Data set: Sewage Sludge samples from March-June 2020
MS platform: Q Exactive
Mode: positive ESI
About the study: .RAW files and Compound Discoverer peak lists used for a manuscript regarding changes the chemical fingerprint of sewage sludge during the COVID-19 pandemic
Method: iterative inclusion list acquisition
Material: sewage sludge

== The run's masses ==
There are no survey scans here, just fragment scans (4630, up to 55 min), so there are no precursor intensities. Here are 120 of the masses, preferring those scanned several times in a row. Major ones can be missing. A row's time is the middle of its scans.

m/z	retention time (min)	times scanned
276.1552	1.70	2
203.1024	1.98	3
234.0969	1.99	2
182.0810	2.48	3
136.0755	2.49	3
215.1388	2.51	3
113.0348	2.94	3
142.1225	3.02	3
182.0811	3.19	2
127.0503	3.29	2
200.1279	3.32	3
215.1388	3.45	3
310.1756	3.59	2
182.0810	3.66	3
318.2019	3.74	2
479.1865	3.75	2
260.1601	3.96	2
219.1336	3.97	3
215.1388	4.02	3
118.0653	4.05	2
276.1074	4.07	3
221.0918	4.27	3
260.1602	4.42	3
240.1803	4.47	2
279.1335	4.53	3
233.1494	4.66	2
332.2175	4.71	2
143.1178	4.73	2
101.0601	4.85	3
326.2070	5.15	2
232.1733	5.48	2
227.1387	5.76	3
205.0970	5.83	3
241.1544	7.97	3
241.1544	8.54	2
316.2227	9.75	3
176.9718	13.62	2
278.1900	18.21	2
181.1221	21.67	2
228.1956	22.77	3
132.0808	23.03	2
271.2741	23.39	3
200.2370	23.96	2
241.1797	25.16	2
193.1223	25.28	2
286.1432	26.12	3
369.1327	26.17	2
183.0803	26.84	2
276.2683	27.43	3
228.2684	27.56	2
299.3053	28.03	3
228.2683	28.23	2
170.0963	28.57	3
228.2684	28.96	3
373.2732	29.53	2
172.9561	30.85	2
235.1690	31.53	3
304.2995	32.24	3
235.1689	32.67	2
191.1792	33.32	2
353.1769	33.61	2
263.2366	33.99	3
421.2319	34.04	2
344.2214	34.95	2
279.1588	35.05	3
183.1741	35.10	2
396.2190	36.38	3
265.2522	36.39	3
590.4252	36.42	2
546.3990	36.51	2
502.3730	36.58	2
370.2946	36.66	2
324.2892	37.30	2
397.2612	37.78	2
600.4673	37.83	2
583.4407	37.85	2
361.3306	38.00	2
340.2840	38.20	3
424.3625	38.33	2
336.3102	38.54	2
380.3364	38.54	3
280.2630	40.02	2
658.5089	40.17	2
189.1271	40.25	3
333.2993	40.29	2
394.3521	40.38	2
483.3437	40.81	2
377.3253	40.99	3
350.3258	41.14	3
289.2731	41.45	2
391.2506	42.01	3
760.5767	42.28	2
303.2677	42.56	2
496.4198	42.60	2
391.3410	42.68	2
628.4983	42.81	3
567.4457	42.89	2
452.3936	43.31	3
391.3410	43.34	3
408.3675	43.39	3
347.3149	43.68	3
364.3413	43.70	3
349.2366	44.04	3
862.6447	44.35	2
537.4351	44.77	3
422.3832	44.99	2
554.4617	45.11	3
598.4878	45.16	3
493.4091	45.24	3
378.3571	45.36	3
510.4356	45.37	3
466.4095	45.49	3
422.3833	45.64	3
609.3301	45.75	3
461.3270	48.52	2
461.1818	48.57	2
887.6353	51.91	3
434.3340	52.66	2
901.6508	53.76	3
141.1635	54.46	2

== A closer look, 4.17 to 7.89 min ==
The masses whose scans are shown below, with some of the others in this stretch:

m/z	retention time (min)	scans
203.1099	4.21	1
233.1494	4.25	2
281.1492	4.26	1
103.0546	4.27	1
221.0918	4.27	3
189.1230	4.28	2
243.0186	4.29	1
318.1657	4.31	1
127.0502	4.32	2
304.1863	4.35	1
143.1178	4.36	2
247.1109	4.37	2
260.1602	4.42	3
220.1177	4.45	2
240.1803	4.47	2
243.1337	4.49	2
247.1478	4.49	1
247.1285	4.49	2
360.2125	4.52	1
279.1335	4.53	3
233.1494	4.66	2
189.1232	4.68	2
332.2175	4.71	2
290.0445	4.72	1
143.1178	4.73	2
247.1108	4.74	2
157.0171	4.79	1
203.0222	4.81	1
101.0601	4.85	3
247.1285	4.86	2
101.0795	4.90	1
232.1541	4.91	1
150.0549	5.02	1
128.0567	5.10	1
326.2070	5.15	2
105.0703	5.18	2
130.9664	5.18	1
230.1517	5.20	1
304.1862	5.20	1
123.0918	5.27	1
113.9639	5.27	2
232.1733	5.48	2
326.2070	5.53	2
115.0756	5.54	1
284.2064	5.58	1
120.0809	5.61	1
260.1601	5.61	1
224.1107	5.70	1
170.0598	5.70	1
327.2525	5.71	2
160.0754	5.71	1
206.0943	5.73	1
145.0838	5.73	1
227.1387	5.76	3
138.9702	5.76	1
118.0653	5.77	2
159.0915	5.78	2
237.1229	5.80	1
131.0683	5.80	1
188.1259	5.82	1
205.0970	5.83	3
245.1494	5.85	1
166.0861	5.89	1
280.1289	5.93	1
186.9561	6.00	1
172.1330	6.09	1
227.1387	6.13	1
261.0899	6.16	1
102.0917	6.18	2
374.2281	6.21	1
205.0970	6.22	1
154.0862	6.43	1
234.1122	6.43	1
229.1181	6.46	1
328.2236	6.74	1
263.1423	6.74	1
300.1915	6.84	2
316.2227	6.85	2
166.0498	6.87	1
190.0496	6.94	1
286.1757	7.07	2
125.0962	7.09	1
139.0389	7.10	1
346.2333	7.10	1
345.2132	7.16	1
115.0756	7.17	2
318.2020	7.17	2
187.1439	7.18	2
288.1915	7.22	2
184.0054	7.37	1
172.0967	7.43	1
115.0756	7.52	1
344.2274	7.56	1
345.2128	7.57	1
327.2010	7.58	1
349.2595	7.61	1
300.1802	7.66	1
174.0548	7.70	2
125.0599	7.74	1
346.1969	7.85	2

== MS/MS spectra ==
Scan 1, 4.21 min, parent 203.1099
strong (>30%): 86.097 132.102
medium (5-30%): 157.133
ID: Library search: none. No formula scored well.

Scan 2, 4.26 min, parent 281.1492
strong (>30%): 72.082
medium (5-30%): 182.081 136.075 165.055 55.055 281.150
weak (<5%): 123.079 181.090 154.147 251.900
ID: Likely Val-Tyr, CC(C)C(N)C(=O)NC(Cc1ccc(O)cc1)C(=O)O or a close isomer (C14H20N2O4, [M+H]+). Class: Carboxylic acids and derivatives.
Peaks: m/z 55.055 C4H7+; m/z 72.082 C4H10N+; m/z 136.075 C8H10NO+ (C6H11NO3 lost); m/z 165.055 C9H9O3+ (C5H12N2O lost); m/z 281.150 precursor

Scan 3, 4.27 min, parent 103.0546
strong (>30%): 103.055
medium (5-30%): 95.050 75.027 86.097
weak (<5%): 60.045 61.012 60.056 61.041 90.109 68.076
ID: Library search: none. No formula scored well.

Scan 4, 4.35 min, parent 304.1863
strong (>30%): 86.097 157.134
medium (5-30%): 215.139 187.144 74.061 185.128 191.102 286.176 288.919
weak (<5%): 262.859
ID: Ion C13H26N3O5+, likely [M+H]+ of C13H25N3O5; structure open. Class: Polypeptides.
Peaks: m/z 74.061 C3H8NO+; m/z 86.097 C5H12N+; m/z 157.134 C8H17N2O+ (C5H9NO4 lost); m/z 185.128 C9H17N2O2+ (C4H9NO3 lost); m/z 187.144 C9H19N2O2+ (C4H7NO3 lost); m/z 191.102 C7H15N2O4+ (C6H11NO lost); m/z 215.139 C10H19N2O3+ (C3H7NO2 lost)
Chance of each structure for C13H25N3O5 [M+H]+: 0.23 Ile-Ala-Thr, CCC(C)C(N)C(=O)NC(C)C(=O)NC(C(=O)O)C(C)O; 0.04 Ile-Thr-Ala, CCC(C)C(N)C(=O)NC(C(=O)NC(C)C(=O)O)C(C)O; 0.73 none of these

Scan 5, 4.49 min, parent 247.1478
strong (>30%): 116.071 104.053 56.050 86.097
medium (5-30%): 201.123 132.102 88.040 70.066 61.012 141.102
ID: Ion C10H20N3O4+, likely [M+H]+ of C10H19N3O4; structure open. Class: Carboxylic acids and derivatives. The selected precursor is its M+1 isotope peak.

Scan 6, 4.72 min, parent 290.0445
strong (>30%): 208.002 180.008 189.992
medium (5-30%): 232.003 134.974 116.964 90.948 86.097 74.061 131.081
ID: Likely iron adduct ion: FeC10H18O6+.

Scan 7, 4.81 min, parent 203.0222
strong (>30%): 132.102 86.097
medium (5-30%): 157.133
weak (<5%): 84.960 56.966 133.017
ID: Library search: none. No formula scored well.

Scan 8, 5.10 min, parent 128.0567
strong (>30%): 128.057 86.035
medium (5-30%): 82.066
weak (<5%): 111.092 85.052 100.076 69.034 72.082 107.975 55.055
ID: [M+H]+ of C3H5N5O, probably Ammeline, Nc1nc(N)nc(O)n1.
Chance of each structure for C3H5N5O [M+H]+: 0.74 Ammeline, Nc1nc(N)nc(O)n1; 0.26 none of these

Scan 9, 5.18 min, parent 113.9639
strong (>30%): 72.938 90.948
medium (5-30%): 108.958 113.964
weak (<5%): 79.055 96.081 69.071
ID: Likely iron adduct ion: FeC2H4NO+.

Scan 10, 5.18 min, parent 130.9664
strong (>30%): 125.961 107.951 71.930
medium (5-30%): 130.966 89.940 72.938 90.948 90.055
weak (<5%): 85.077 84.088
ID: Reads as inorganic or metal-containing ion.

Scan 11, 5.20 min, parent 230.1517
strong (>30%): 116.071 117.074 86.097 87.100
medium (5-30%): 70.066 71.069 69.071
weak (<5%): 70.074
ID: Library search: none. No formula scored well. By mass alone: 116.071 C5H10NO2+, 86.097 C5H12N+. Possible markers: 86.097 (leucine or isoleucine immonium).

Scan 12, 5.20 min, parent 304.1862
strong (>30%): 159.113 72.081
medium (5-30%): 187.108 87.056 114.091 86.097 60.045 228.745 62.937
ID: Tentatively Ser-Val-Val, CC(C)C(NC(=O)C(NC(=O)C(N)CO)C(C)C)C(=O)O or a related isomer (C13H25N3O5, [M+H]+).
Peaks: m/z 60.045 C2H6NO+; m/z 72.081 C4H10N+; m/z 86.097 C5H12N+; m/z 87.056 C3H7N2O+; m/z 114.091 C6H12NO+ (C7H14N2O4 lost); m/z 159.113 C7H15N2O2+ (C6H11NO3 lost); m/z 187.108 C8H15N2O3+ (C5H11NO2 lost)

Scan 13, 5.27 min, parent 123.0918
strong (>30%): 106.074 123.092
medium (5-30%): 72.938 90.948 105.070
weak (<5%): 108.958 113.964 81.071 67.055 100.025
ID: Best ion formula, uncertain: C7H11N2+. The call may need more than this one scan. Much of the strong signal is not assigned to this ion.

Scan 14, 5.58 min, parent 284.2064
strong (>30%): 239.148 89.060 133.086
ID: Composition C12H30NO6+; not identified further.

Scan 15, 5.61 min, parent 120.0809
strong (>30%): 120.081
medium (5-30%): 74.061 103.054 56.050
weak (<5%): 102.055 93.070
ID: Composition C8H10N+; not identified further. May be an in-source fragment.
Peaks: m/z 56.050 C3H6N+ (C5H4 lost); m/z 93.070 C7H9+ (HCN lost); m/z 103.054 C8H7+ (NH3 lost); m/z 120.081 precursor

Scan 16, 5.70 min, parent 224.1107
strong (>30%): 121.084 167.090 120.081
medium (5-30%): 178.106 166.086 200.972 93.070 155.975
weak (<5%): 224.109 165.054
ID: Composition C11H15N2O3+; not identified further. The selected precursor is its M+1 isotope peak.

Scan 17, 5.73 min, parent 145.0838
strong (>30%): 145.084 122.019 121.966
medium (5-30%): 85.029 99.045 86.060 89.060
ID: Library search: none. No formula scored well. By mass alone: 99.045 C5H7O2+, 89.060 C4H9O2+, 86.060 C4H8NO+, 85.029 C4H5O2+.

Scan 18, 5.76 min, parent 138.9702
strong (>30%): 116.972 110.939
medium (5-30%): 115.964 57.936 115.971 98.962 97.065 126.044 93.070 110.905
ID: Reads as inorganic or metal-containing ion.

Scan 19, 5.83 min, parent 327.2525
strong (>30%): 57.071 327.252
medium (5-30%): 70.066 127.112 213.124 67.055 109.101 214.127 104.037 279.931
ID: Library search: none. No formula scored well. By mass alone: 127.112 C8H15O+, 109.101 C8H13+.

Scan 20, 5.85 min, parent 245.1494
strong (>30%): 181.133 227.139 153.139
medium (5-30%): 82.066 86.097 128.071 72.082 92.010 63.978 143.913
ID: Ion C11H21N2O4+, likely [M+H]+ of C11H20N2O4; structure open.
Peaks: m/z 72.082 C4H10N+ (C7H11NO4 lost); m/z 82.066 C5H8N+ (C6H13NO4 lost); m/z 86.097 C5H12N+ (C6H9NO4 lost); m/z 128.071 C6H10NO2+ (C5H11NO2 lost); m/z 153.139 C9H17N2+ (C2H4O4 lost); m/z 181.133 C10H17N2O+ (CH2O2 + H2O lost); m/z 227.139 C11H19N2O3+ (H2O lost)

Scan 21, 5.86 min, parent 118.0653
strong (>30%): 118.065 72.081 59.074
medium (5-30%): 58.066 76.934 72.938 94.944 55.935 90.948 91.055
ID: Composition C8H8N+; not identified further. This scan alone may not settle the call.

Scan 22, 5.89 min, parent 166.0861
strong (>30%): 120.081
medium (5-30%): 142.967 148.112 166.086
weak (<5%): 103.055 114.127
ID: [M+H]+ of C9H11NO2, probably Phenylalanine, NC(Cc1ccccc1)C(=O)O.
Peaks: m/z 103.055 C8H7+ (CH5NO2 lost); m/z 120.081 C8H10N+ phenylalanine immonium; m/z 166.086 precursor
Chance of each structure for C9H11NO2 [M+H]+: 0.82 Phenylalanine, NC(Cc1ccccc1)C(=O)O; 0.18 none of these

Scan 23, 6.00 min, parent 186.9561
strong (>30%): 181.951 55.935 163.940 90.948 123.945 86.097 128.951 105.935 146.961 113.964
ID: Reads as inorganic or metal-containing ion.

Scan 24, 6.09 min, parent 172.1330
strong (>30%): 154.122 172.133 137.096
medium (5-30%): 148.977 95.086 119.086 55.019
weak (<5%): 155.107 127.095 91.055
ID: [M+H]+ of C9H17NO2, probably gabapentin, NCC1(CC(=O)O)CCCCC1. Class: Carboxylic acids and derivatives.
Peaks: m/z 55.019 C3H3O+ (C6H15NO lost); m/z 95.086 C7H11+ (C2H7NO2 lost); m/z 119.086 C9H11+ (2 H2O + NH3 lost); m/z 137.096 C9H13O+ (H2O + NH3 lost); m/z 154.122 C9H16NO+ (H2O lost); m/z 155.107 C9H15O2+ (NH3 lost); m/z 172.133 precursor
Chance of each structure for C9H17NO2 [M+H]+: 0.87 gabapentin, NCC1(CC(=O)O)CCCCC1; 0.13 none of these

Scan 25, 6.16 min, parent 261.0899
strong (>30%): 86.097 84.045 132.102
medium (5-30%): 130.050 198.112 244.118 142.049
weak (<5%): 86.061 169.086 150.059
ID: Best ion formula, uncertain: C10H17N2O4S+.
Peaks: m/z 84.045 C4H6NO+ (C6H11NO3S lost); m/z 86.097 C5H12N+ (C5H5NO4S lost); m/z 130.050 C5H8NO3+ (C5H9NOS lost); m/z 132.102 C6H14NO2+ (C4H3NO2S lost); m/z 142.049 C6H8NO3+ (C4H9NOS lost); m/z 198.112 C10H16NO3+ (HNOS lost)

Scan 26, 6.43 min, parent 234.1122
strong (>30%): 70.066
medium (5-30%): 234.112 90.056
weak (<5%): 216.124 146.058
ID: Ion C13H16NO3+, likely [M+H]+ of C13H15NO3; structure open.
Peaks: m/z 70.066 C4H8N+ (C9H8O3 lost); m/z 90.056 C3H8NO2+ (C10H8O lost); m/z 234.112 precursor

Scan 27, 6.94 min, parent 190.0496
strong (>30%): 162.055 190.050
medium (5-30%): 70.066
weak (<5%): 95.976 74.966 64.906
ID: Ion C10H8NO3+, likely [M+H]+ of C10H7NO3; structure open.
Peaks: m/z 162.055 C9H8NO2+ (CO lost); m/z 190.050 precursor
Chance of each structure for C10H7NO3 [M+H]+: 0.38 Kynurenic acid, O=C(O)c1cc(=O)c2ccccc2[nH]1; 0.04 (8-hydroxyquinolin-2-yl) formate, O=COc1ccc2cccc(O)c2n1; 0.58 none of these

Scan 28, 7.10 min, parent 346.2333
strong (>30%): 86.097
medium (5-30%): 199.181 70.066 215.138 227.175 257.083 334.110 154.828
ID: Ion C16H32N3O5+, likely [M+H]+ of C16H31N3O5; structure open. Class: Polypeptides.
Peaks: m/z 70.066 C4H8N+; m/z 86.097 C5H12N+; m/z 199.181 C11H23N2O+ (C5H9NO4 lost); m/z 227.175 C12H23N2O2+ (C4H9NO3 lost)

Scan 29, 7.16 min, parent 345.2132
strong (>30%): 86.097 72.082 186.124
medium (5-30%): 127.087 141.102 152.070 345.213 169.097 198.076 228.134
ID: Ion C15H29N4O5+, likely [M+H]+ of C15H28N4O5; structure open.
Peaks: m/z 72.082 C4H10N+; m/z 86.097 C5H12N+; m/z 127.087 C6H11N2O+; m/z 141.102 C7H13N2O+; m/z 152.070 C8H10NO2+ (C7H19N3O3 lost); m/z 169.097 C8H13N2O2+ (C7H16N2O3 lost); m/z 186.124 C8H16N3O2+ (C7H13NO3 lost); m/z 198.076 C7H10N4O3+•; m/z 345.213 precursor
Chance of each structure for C15H28N4O5 [M+H]+: 0.11 Asn-Val-Ile, CCC(C)C(NC(=O)C(NC(=O)C(N)CC(N)=O)C(C)C)C(=O)O; 0.05 Asn-Val-Leu, CC(C)CC(NC(=O)C(NC(=O)C(N)CC(N)=O)C(C)C)C(=O)O; 0.84 none of these

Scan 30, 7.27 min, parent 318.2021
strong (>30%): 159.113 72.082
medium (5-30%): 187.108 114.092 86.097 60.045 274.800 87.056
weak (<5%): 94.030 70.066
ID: Ion C14H28N3O5+, likely [M+H]+ of C14H27N3O5; structure open.
Peaks: m/z 60.045 C2H6NO+; m/z 70.066 C4H8N+; m/z 72.082 C4H10N+; m/z 86.097 C5H12N+; m/z 87.056 C3H7N2O+; m/z 114.092 C6H12NO+; m/z 159.113 C7H15N2O2+ (C7H13NO3 lost); m/z 187.108 C8H15N2O3+ (C6H13NO2 lost)
Chance of each structure for C14H27N3O5 [M+H]+: 0.15 Ser-Val-Leu, CC(C)CC(NC(=O)C(NC(=O)C(N)CO)C(C)C)C(=O)O; 0.12 Ser-Val-Ile, CCC(C)C(NC(=O)C(NC(=O)C(N)CO)C(C)C)C(=O)O; 0.73 none of these

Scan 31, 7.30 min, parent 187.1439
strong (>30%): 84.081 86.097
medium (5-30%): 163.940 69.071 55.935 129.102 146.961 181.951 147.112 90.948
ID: Composition C9H19N2O2+; not identified further.
Peaks: m/z 69.071 C5H9+ (C4H10N2O2 lost); m/z 84.081 C5H10N+ (C4H9NO2 lost); m/z 86.097 C5H12N+ (C4H7NO2 lost); m/z 129.102 C6H13N2O+ (C3H6O lost); m/z 147.112 C6H15N2O2+ (C3H4 lost)
Chance of each structure for C9H18N2O2 [M+H]+: 0.13 CC(=O)CC(=O)NCCCCCN (in silico); 0.03 prop-2-enyl N-(5-aminopentyl)carbamate, C=CCOC(=O)NCCCCCN; 0.84 none of these

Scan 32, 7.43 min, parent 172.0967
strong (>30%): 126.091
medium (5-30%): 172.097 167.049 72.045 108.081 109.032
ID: Ion C8H14NO3+, likely [M+H]+ of C8H13NO3; structure open. Class: Carboxylic acids and derivatives.
Peaks: m/z 72.045 C3H6NO+ (C5H8O2 lost); m/z 108.081 C7H10N+ (CH2O2 + H2O lost); m/z 126.091 C7H12NO+ (CH2O2 lost); m/z 172.097 precursor
Chance of each structure for C8H13NO3 [M+H]+: 0.07 Levetiracetam acid, CCC(C(=O)O)N1CCCC1=O; 0.06 4-hydroxy-1-prop-2-enylpyrrolidine-2-carboxylic acid, C=CCN1CC(O)CC1C(=O)O; 0.87 none of these

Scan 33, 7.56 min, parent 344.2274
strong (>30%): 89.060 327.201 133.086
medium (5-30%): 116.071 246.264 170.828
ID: C14H30O8, seen as [M+NH4]+; assigned to heptaethylene glycol, OCCOCCOCCOCCOCCOCCOCCO. Class: Organooxygen compounds.
Peaks: m/z 89.060 C4H9O2+ from *CCOCCO; m/z 133.086 C6H13O3+ from *CCOCCOCCO
Chance of each structure for C14H30O8 [M+NH4]+: 0.93 heptaethylene glycol, OCCOCCOCCOCCOCCOCCOCCO; 0.07 none of these

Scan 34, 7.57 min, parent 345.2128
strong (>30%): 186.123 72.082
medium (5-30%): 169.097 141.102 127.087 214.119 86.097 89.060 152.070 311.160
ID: Ion C15H29N4O5+, likely [M+H]+ of C15H28N4O5; structure open.
Peaks: m/z 72.082 C4H10N+; m/z 86.097 C5H12N+; m/z 89.060 C4H9O2+; m/z 127.087 C6H11N2O+; m/z 141.102 C7H13N2O+; m/z 152.070 C8H10NO2+ (C7H19N3O3 lost); m/z 169.097 C8H13N2O2+ (C7H16N2O3 lost); m/z 186.123 C8H16N3O2+ (C7H13NO3 lost); m/z 214.119 C9H16N3O3+ (C6H13NO2 lost)
Chance of each structure for C15H28N4O5 [M+H]+: 0.11 Asn-Val-Ile, CCC(C)C(NC(=O)C(NC(=O)C(N)CC(N)=O)C(C)C)C(=O)O; 0.05 Asn-Val-Leu, CC(C)CC(NC(=O)C(NC(=O)C(N)CC(N)=O)C(C)C)C(=O)O; 0.84 none of these

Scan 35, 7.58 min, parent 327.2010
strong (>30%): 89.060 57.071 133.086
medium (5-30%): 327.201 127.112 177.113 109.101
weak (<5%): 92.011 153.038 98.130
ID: Comes out with scan 33, and together they fit one molecule, C14H30O8, as [M+NH4]+ there and [M+H]+ here. C14H30O8, seen as [M+H]+; assigned to heptaethylene glycol, OCCOCCOCCOCCOCCOCCOCCO. Class: Organooxygen compounds.
Peaks: m/z 57.071 C4H9+; m/z 89.060 C4H9O2+ from *CCOCCO; m/z 109.101 C8H13+; m/z 127.112 C8H15O+; m/z 133.086 C6H13O3+ from *CCOCCOCCO; m/z 177.113 C8H17O4+ from *CCOCCOCCOCCO; m/z 327.201 precursor
Chance of each structure for C14H30O8 [M+H]+: 0.94 heptaethylene glycol, OCCOCCOCCOCCOCCOCCOCCO; 0.06 none of these

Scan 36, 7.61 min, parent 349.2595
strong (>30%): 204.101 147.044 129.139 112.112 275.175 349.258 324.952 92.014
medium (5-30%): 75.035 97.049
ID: Ion C19H33N4O2+, likely [M+H]+ of C19H32N4O2; structure open.
Peaks: m/z 112.112 C7H14N+; m/z 129.139 C7H17N2+; m/z 147.044 C9H7O2+; m/z 204.101 C10H12N4O+•; m/z 349.258 precursor
Chance of each structure for C19H32N4O2 [M+H]+: 0.19 NCCCNCCCCNCCCNC(=O)C=Cc1ccc(O)cc1 (in silico); 0.13 NCCCNCCCCNCCCNC(=O)C=Cc1cccc(O)c1; 0.68 none of these

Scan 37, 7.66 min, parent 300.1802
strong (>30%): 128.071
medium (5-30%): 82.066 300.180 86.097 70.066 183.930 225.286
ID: Composition C15H26NO5+; not identified further.
Peaks: m/z 70.066 C4H8N+; m/z 82.066 C5H8N+; m/z 86.097 C5H12N+; m/z 128.071 C6H10NO2+ (C9H16O3 lost); m/z 300.180 precursor

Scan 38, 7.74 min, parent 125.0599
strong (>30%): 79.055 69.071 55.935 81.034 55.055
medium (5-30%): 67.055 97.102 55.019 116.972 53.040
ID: Composition C7H9O2+; not identified further.
Peaks: m/z 53.040 C4H5+ (C3H4O2 lost); m/z 55.019 C3H3O+ (C4H6O lost); m/z 55.055 C4H7+ (C3H2O2 lost); m/z 67.055 C5H7+ (C2H2O2 lost); m/z 69.071 C5H9+ (C2O2 lost); m/z 79.055 C6H7+ (CH2O2 lost); m/z 81.034 C5H5O+ (C2H4O lost)

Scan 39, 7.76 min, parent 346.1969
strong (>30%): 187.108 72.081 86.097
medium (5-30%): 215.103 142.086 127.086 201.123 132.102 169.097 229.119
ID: Ion C15H28N3O6+, likely [M+H]+ of C15H27N3O6; structure open. Class: Polypeptides.
Peaks: m/z 72.081 C4H10N+; m/z 86.097 C5H12N+; m/z 127.086 C6H11N2O+; m/z 132.102 C6H14NO2+; m/z 142.086 C7H12NO2+; m/z 169.097 C8H13N2O2+ (C7H15NO4 lost); m/z 187.108 C8H15N2O3+ (C7H13NO3 lost); m/z 201.123 C9H17N2O3+ (C6H11NO3 lost); m/z 215.103 C9H15N2O4+ (C6H13NO2 lost); m/z 229.119 C10H17N2O4+ (C5H11NO2 lost)
Chance of each structure for C15H27N3O6 [M+H]+: 0.09 Val-Asp-Ile, CCC(C)C(NC(=O)C(CC(=O)O)NC(=O)C(N)C(C)C)C(=O)O; 0.07 Val-Asp-Leu, CC(C)CC(NC(=O)C(CC(=O)O)NC(=O)C(N)C(C)C)C(=O)O; 0.84 none of these

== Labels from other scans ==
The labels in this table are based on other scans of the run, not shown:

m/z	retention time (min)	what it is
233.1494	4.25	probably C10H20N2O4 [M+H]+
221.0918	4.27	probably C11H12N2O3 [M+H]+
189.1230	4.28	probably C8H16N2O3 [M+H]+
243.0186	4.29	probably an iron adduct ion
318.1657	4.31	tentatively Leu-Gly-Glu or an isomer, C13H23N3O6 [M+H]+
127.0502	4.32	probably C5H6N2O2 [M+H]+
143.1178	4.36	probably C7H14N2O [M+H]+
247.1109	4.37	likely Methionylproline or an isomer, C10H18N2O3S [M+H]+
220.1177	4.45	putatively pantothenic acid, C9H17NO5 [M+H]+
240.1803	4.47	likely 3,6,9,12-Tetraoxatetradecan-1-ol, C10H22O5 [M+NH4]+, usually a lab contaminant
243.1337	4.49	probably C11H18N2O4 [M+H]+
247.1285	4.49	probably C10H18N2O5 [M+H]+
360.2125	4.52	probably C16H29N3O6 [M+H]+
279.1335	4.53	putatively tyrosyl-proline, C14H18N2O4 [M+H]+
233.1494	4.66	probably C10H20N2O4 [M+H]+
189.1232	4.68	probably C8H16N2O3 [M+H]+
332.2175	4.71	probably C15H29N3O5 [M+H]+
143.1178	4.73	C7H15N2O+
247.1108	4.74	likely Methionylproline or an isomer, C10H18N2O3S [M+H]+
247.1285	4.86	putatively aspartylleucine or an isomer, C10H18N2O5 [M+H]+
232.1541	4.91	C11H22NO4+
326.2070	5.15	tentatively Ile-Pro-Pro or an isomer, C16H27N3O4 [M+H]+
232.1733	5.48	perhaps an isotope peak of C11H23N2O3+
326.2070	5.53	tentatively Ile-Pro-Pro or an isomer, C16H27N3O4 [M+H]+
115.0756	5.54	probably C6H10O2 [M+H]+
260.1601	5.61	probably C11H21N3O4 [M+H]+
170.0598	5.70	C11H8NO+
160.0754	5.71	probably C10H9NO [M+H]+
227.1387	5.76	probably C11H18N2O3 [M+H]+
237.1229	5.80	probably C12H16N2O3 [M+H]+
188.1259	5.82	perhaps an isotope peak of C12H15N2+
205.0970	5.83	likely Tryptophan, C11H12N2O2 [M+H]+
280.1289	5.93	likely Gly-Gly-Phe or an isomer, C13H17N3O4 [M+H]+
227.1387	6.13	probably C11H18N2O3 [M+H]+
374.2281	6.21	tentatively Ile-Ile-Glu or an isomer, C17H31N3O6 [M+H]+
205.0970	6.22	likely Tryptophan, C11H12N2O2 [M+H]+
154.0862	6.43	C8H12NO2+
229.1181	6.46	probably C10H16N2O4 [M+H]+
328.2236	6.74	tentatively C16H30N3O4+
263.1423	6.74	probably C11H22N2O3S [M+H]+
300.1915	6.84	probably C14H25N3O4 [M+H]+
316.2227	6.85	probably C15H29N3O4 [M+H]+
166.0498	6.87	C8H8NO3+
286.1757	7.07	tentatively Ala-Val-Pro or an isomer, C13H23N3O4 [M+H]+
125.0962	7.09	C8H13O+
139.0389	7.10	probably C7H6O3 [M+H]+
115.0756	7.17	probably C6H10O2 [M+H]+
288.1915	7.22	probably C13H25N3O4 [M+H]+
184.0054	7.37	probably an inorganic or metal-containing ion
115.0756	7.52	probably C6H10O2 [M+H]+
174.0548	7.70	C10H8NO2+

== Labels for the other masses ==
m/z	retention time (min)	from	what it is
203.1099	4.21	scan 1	unknown
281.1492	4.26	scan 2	likely Val-Tyr or an isomer, C14H20N2O4 [M+H]+
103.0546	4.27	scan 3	unknown
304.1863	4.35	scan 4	probably C13H25N3O5 [M+H]+
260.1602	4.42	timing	probably [M+NH4]+ of the molecule that gives 243.1337 (C11H18N2O4)
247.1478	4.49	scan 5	perhaps an isotope peak of C10H20N3O4+
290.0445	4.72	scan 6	probably an iron adduct ion
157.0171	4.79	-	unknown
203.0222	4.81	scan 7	unknown
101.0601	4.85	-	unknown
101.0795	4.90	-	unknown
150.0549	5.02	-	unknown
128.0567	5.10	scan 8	likely Ammeline, C3H5N5O [M+H]+
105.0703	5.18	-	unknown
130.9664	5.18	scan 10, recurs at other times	probably an inorganic or metal-containing ion (perhaps background, or a peak's tail)
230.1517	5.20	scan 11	unknown
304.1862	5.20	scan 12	tentatively Ser-Val-Val or an isomer, C13H25N3O5 [M+H]+
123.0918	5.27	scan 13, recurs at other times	tentatively C7H11N2+ (the spectrum may be mixed) (perhaps background, or a peak's tail)
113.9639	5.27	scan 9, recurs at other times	probably an iron adduct ion (perhaps background, or a peak's tail)
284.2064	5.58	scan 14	probably C12H30NO6+
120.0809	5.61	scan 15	C8H10N+
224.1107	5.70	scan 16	perhaps an isotope peak of C11H15N2O3+
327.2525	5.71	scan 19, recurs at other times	unknown (perhaps background, or a peak's tail)
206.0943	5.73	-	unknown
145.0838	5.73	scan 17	unknown
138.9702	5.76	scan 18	probably an inorganic or metal-containing ion
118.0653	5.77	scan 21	probably C8H8N+
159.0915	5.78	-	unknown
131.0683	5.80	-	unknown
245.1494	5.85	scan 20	probably C11H20N2O4 [M+H]+
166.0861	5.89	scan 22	likely Phenylalanine, C9H11NO2 [M+H]+
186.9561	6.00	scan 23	probably an inorganic or metal-containing ion
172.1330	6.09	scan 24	likely gabapentin, C9H17NO2 [M+H]+
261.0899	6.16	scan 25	tentatively C10H17N2O4S+
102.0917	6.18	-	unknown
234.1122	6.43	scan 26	probably C13H15NO3 [M+H]+
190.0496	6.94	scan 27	probably C10H7NO3 [M+H]+
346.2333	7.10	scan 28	probably C16H31N3O5 [M+H]+
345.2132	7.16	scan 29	probably C15H28N4O5 [M+H]+
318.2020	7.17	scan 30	probably C14H27N3O5 [M+H]+
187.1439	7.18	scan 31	C9H19N2O2+
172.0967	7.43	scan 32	probably C8H13NO3 [M+H]+
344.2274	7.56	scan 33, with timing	probably [M+NH4]+ of the molecule that gives 327.2010 (heptaethylene glycol), usually a lab contaminant
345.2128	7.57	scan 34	probably C15H28N4O5 [M+H]+
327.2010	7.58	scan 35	heptaethylene glycol, C14H30O8 [M+H]+, usually a lab contaminant
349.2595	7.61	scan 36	probably C19H32N4O2 [M+H]+
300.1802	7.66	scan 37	C15H26NO5+
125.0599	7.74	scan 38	C7H9O2+
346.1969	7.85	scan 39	probably C15H27N3O6 [M+H]+

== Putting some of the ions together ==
- At 4.49 min, 2 masses probably come from one molecule, C11H18N2O4: 243.1337 [M+H]+ and 260.1602 [M+NH4]+.
- At 7.58 min, 2 masses probably come from one molecule, heptaethylene glycol (C14H30O8), usually a lab contaminant: 327.2010 [M+H]+ and 344.2274 [M+NH4]+.